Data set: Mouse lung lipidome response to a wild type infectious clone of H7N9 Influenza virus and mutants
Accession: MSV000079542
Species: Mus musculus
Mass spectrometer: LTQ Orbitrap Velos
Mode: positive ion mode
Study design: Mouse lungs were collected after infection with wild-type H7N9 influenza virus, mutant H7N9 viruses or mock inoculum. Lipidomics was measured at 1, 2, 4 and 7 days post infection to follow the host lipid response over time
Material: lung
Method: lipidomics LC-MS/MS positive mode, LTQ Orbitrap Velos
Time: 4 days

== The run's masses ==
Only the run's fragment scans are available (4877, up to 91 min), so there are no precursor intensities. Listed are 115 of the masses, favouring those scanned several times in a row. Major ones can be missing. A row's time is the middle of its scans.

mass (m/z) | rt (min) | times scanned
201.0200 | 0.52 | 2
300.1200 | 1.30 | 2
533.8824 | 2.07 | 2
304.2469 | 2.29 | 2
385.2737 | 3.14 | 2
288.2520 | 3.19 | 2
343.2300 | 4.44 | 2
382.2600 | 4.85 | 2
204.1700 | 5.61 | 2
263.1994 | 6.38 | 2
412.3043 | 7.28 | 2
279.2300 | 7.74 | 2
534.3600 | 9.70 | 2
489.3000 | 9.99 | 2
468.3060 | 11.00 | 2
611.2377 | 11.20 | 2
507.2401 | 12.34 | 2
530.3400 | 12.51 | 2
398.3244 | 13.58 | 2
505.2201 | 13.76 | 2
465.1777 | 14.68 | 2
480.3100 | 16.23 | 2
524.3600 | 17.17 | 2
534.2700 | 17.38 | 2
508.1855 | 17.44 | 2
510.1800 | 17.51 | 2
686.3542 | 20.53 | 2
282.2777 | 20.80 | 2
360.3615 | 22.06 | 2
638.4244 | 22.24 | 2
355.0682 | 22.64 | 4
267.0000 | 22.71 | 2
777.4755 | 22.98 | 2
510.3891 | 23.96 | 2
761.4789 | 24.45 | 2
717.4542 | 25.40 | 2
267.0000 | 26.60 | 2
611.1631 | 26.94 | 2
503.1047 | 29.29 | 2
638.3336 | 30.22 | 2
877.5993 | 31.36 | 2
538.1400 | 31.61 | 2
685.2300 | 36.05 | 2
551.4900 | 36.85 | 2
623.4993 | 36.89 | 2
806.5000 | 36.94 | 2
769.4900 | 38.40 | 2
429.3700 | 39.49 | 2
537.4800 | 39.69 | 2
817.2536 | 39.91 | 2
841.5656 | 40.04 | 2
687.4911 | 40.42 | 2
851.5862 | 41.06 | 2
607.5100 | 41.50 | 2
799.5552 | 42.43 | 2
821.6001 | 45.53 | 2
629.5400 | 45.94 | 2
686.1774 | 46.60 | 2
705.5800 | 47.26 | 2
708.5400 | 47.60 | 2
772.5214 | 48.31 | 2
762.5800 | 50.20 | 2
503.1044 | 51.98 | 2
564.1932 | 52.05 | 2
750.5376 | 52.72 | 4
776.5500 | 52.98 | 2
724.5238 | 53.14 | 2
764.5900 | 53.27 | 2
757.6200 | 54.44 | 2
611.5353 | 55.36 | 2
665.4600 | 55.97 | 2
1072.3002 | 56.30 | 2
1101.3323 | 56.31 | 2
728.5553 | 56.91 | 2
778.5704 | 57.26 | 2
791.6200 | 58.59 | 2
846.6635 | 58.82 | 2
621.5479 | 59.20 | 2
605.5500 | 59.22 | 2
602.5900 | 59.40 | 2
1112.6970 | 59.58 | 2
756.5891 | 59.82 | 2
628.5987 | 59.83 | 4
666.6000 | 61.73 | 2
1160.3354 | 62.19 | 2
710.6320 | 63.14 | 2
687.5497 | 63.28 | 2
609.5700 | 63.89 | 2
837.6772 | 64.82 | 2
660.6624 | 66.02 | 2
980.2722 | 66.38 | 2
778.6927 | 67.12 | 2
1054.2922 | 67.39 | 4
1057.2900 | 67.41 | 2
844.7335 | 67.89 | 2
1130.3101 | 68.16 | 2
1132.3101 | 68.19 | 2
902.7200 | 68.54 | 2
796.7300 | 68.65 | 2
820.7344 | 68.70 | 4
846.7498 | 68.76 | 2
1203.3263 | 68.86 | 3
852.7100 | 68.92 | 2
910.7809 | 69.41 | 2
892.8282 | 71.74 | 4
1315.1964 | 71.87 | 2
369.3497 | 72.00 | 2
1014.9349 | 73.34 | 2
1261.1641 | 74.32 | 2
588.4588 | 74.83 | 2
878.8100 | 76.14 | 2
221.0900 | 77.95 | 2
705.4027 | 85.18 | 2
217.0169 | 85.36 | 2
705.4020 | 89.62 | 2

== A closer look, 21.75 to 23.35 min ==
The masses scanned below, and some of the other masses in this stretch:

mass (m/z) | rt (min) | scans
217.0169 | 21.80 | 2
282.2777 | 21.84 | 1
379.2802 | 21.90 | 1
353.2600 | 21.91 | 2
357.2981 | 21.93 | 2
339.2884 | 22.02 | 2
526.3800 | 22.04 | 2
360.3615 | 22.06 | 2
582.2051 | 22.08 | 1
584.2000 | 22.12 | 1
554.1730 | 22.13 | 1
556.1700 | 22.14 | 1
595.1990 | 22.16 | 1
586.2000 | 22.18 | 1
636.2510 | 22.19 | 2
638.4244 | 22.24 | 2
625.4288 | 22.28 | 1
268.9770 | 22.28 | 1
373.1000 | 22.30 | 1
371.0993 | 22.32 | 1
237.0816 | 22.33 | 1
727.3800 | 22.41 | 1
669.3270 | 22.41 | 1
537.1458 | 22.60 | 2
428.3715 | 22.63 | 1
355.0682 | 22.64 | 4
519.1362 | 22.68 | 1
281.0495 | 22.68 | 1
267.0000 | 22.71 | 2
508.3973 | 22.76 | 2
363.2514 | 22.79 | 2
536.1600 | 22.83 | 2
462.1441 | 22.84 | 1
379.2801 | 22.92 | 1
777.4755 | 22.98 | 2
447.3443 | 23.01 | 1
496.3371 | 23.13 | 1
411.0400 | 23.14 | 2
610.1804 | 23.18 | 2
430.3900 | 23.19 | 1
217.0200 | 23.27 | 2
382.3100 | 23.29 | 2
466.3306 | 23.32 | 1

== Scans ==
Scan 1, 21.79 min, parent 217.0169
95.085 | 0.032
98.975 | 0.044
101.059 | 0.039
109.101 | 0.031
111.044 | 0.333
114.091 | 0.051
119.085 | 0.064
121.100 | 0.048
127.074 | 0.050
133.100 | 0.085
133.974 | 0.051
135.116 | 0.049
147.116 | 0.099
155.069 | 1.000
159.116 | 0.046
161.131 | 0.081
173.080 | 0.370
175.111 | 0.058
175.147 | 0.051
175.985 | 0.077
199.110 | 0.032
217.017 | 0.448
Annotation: Small ions: 111.044 C6H7O2+. No confident formula. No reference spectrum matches.

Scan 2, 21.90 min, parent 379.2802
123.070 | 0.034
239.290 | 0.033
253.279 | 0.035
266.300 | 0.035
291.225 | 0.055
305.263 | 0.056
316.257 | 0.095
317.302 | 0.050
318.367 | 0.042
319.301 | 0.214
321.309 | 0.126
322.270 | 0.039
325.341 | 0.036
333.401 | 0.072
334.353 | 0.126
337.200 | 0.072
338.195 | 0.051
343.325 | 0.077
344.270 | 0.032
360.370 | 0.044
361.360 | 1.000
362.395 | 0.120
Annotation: Ion formula C21H40NaO4+; adduct and structure open. Another ion of the same compound would help confirm this. Much of the strong signal is not assigned to this ion.

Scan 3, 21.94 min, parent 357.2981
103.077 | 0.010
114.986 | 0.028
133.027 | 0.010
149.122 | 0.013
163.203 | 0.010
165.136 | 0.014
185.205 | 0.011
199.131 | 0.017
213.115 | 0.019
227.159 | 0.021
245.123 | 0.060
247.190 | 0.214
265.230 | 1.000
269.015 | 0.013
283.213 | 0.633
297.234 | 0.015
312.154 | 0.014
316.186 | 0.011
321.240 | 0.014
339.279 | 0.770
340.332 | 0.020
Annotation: Ion formula C21H41O4+; adduct and structure open. A better scan would help confirm this. Much of the strong signal is not assigned to this ion.

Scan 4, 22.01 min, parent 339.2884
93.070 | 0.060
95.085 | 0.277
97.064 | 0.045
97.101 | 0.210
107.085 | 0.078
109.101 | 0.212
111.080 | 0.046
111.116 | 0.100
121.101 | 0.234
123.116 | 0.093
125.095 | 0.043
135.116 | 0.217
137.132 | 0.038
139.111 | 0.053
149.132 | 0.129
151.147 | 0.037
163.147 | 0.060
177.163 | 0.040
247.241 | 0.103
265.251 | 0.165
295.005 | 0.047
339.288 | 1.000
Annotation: Ion C21H39O3+, likely [M+H-H2O]+ of C21H40O4; structure open. Confidence 0.84.
Peaks:
  m/z 93.070 C7H9+
  m/z 95.085 C7H11+
  m/z 97.064 C6H9O+
  m/z 97.101 C7H13+
  m/z 107.085 C8H11+
  m/z 109.101 C8H13+
  m/z 111.080 C7H11O+
  m/z 111.116 C8H15+
  m/z 121.101 C9H13+
  m/z 123.116 C9H15+
  m/z 125.095 C8H13O+
  m/z 135.116 C10H15+
  m/z 137.132 C10H17+
  m/z 139.111 C9H15O+
  m/z 149.132 C11H17+
  m/z 151.147 C11H19+
  m/z 163.147 C12H19+
  m/z 177.163 C13H21+
  m/z 247.241 C18H31+
  m/z 265.251 C18H33O+
  m/z 339.288 precursor

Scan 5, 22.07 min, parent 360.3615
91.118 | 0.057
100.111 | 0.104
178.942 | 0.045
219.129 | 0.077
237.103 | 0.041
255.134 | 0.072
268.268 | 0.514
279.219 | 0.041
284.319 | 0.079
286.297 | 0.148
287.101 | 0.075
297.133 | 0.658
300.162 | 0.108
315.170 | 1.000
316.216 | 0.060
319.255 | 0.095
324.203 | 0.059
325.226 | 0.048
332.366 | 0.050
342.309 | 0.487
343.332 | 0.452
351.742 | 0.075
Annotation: Ion formula C25H46N+; adduct and structure open. A better scan would help confirm this. Much of the strong signal is not assigned to this ion.

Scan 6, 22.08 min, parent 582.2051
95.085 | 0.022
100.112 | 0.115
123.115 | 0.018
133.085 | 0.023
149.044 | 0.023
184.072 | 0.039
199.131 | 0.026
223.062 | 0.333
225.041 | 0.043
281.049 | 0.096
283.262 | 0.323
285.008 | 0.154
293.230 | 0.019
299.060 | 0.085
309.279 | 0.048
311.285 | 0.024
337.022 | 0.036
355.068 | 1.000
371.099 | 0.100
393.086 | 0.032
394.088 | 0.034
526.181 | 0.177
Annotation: Likely siloxane background ion. Confidence 0.95.

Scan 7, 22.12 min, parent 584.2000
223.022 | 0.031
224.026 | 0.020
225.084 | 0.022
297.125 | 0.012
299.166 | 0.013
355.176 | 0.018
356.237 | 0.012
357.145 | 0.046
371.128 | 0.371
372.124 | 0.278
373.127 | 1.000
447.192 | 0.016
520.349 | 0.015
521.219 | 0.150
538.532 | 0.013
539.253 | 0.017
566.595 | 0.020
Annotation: Tentative formulas, best first: C27H35N3NaO8S+, score 0.27. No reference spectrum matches.

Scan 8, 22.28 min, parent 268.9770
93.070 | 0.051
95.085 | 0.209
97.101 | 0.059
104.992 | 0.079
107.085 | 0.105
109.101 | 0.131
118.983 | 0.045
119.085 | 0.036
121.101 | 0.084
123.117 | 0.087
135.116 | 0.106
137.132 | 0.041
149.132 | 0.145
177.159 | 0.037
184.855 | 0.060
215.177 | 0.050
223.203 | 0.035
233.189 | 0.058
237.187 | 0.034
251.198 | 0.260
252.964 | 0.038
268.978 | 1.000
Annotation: No confident formula. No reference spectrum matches.

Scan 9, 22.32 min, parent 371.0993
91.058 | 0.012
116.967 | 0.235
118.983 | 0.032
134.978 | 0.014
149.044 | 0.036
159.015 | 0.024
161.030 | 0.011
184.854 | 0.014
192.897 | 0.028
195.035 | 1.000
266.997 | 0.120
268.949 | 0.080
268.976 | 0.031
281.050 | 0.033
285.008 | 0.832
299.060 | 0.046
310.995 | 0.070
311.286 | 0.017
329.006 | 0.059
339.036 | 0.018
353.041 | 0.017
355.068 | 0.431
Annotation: Likely siloxane background ion. Confidence 0.95.

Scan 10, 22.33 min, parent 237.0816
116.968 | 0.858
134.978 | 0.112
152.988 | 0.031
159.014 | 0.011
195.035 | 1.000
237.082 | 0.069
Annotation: Likely inorganic or metal-containing ion. Confidence 0.93.

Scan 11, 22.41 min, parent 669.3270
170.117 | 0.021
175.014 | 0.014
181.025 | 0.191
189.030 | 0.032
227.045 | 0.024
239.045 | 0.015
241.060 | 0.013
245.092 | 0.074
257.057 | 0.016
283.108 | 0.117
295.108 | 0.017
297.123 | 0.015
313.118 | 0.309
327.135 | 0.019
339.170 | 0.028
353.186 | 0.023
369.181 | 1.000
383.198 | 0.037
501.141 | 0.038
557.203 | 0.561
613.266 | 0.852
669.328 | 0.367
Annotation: Precursor loses C4H8 to 613.266. Tentative formulas, best first: C41H46N2NaO5+, score 0.23. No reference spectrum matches.

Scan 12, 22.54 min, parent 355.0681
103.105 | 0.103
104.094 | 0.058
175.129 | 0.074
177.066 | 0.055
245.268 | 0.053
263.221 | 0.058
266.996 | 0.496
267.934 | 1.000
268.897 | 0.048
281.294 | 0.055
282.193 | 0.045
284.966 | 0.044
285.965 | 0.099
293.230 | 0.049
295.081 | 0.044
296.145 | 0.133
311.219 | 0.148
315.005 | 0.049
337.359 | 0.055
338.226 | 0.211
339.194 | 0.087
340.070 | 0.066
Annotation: Likely siloxane background ion. A better scan would help confirm this. Confidence 0.93.

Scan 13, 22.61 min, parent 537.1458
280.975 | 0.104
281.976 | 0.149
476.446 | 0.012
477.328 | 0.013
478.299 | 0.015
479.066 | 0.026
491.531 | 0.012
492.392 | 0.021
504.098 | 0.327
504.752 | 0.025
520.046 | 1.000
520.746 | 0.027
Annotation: Likely siloxane background ion. A better scan would help confirm this. Confidence 0.93.

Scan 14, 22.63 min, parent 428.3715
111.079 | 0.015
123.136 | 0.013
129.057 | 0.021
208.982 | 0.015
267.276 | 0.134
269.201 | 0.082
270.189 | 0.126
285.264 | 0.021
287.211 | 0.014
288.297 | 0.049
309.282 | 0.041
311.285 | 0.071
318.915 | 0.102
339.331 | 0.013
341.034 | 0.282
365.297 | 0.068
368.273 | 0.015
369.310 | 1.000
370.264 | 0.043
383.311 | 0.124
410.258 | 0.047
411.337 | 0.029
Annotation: Tentative composition C25H50NO4+. Much of the strong signal is not assigned to this ion.

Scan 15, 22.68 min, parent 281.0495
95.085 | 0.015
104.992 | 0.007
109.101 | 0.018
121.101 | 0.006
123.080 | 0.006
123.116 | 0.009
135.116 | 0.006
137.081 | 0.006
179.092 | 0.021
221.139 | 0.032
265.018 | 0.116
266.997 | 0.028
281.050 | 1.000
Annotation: Small ions: 123.080 C8H11O+, 95.085 C7H11+. No confident formula. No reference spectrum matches.

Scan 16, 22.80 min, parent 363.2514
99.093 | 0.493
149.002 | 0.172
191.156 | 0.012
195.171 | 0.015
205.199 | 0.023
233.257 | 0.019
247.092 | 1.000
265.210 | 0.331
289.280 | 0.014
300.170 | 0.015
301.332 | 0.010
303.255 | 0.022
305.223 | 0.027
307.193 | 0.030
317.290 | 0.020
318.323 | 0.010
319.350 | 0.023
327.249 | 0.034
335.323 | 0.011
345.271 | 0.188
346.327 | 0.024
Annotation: Ion formula C22H35O4+; adduct and structure open. A better scan would help confirm this. Much of the strong signal is not assigned to this ion.

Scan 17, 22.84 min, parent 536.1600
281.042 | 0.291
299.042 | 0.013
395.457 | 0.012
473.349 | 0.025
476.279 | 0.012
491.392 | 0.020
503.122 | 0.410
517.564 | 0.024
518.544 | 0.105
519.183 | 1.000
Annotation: Likely siloxane background ion. A better scan would help confirm this. Confidence 0.93.

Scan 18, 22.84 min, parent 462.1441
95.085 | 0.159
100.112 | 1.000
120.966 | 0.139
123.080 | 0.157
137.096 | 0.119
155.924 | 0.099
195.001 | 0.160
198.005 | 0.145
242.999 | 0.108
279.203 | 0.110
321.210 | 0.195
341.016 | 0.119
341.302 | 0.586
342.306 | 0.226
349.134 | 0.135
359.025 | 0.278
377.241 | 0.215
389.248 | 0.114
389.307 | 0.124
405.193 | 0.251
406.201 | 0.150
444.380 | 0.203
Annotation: Likely siloxane background ion. A better scan would help confirm this. Confidence 0.93.

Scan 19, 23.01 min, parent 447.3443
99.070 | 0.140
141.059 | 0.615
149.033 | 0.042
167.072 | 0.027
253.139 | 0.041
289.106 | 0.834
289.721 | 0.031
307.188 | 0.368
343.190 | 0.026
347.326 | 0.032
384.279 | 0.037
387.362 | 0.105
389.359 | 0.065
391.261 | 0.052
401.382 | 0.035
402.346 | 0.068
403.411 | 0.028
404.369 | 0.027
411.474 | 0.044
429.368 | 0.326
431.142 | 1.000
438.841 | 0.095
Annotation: Tentative composition C28H47O4+. Much of the strong signal is not assigned to this ion.

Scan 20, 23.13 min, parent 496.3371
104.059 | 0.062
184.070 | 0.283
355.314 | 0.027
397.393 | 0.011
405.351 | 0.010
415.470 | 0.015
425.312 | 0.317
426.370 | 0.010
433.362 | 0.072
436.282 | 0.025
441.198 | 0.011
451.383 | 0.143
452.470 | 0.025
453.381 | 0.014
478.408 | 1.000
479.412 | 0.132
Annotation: Tentative composition C24H51NO7P+. Much of the strong signal is not assigned to this ion.

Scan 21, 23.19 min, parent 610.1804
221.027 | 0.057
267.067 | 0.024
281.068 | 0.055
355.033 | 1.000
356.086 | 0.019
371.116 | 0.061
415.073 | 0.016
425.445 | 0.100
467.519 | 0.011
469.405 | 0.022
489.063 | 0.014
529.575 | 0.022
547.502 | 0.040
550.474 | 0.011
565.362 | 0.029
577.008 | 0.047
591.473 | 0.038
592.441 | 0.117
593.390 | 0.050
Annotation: Likely siloxane background ion. A better scan would help confirm this. Confidence 0.93.

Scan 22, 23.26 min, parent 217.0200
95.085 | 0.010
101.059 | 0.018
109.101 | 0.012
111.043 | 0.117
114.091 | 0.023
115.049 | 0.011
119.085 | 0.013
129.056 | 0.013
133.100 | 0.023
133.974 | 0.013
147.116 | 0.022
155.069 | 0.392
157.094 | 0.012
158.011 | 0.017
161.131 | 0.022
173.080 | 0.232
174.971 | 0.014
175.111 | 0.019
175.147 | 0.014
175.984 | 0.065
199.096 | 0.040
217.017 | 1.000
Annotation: No confident formula. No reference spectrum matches.

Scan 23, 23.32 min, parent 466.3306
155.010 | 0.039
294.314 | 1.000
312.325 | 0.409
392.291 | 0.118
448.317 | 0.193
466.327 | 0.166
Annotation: Tentative formulas, best first: C30H44NO3+, score 0.51. The first would be C30H43NO3 as [M+H]+. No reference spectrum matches.

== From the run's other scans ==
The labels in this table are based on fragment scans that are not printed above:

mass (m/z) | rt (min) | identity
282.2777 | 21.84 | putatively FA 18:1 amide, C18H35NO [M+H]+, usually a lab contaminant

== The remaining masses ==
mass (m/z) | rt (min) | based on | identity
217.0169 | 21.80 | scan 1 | no label
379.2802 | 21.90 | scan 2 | probably C21H40NaO4+ (the spectrum may be mixed)
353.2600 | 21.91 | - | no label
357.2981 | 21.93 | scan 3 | probably C21H41O4+ (the spectrum may be mixed)
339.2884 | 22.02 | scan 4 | probably C21H40O4 [M+H-H2O]+
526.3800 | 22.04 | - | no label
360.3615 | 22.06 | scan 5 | probably C25H46N+ (the spectrum may be mixed)
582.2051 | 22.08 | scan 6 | probably a siloxane background ion
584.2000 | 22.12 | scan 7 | no label
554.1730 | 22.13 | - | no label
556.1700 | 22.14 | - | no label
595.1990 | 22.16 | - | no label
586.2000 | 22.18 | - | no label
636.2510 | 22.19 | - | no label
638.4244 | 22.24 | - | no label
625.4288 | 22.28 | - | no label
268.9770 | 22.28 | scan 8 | no label
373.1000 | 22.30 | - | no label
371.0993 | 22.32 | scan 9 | probably a siloxane background ion
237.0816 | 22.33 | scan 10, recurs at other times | probably an inorganic or metal-containing ion (perhaps background, or a peak's tail)
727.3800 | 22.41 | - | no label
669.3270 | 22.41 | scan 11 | no label
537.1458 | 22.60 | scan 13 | probably a siloxane background ion
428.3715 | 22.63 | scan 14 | tentatively C25H50NO4+ (the spectrum may be mixed)
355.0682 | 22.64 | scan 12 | probably a siloxane background ion
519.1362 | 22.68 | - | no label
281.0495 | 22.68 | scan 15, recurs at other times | no label (perhaps background, or a peak's tail)
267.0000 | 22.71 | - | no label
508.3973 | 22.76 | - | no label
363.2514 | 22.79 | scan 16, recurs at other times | probably C22H35O4+ (the spectrum may be mixed) (perhaps background, or a peak's tail)
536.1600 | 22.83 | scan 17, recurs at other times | probably a siloxane background ion (perhaps background, or a peak's tail)
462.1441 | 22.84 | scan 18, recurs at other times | probably a siloxane background ion (perhaps background, or a peak's tail)
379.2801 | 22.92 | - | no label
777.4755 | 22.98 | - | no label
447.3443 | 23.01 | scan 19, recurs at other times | tentatively C28H47O4+ (the spectrum may be mixed) (perhaps background, or a peak's tail)
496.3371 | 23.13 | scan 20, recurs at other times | tentatively C24H51NO7P+ (the spectrum may be mixed) (perhaps background, or a peak's tail)
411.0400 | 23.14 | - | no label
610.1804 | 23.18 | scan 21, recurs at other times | probably a siloxane background ion (perhaps background, or a peak's tail)
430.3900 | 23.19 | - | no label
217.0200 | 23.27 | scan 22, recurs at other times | no label (perhaps background, or a peak's tail)
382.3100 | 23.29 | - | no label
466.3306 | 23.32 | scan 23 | no label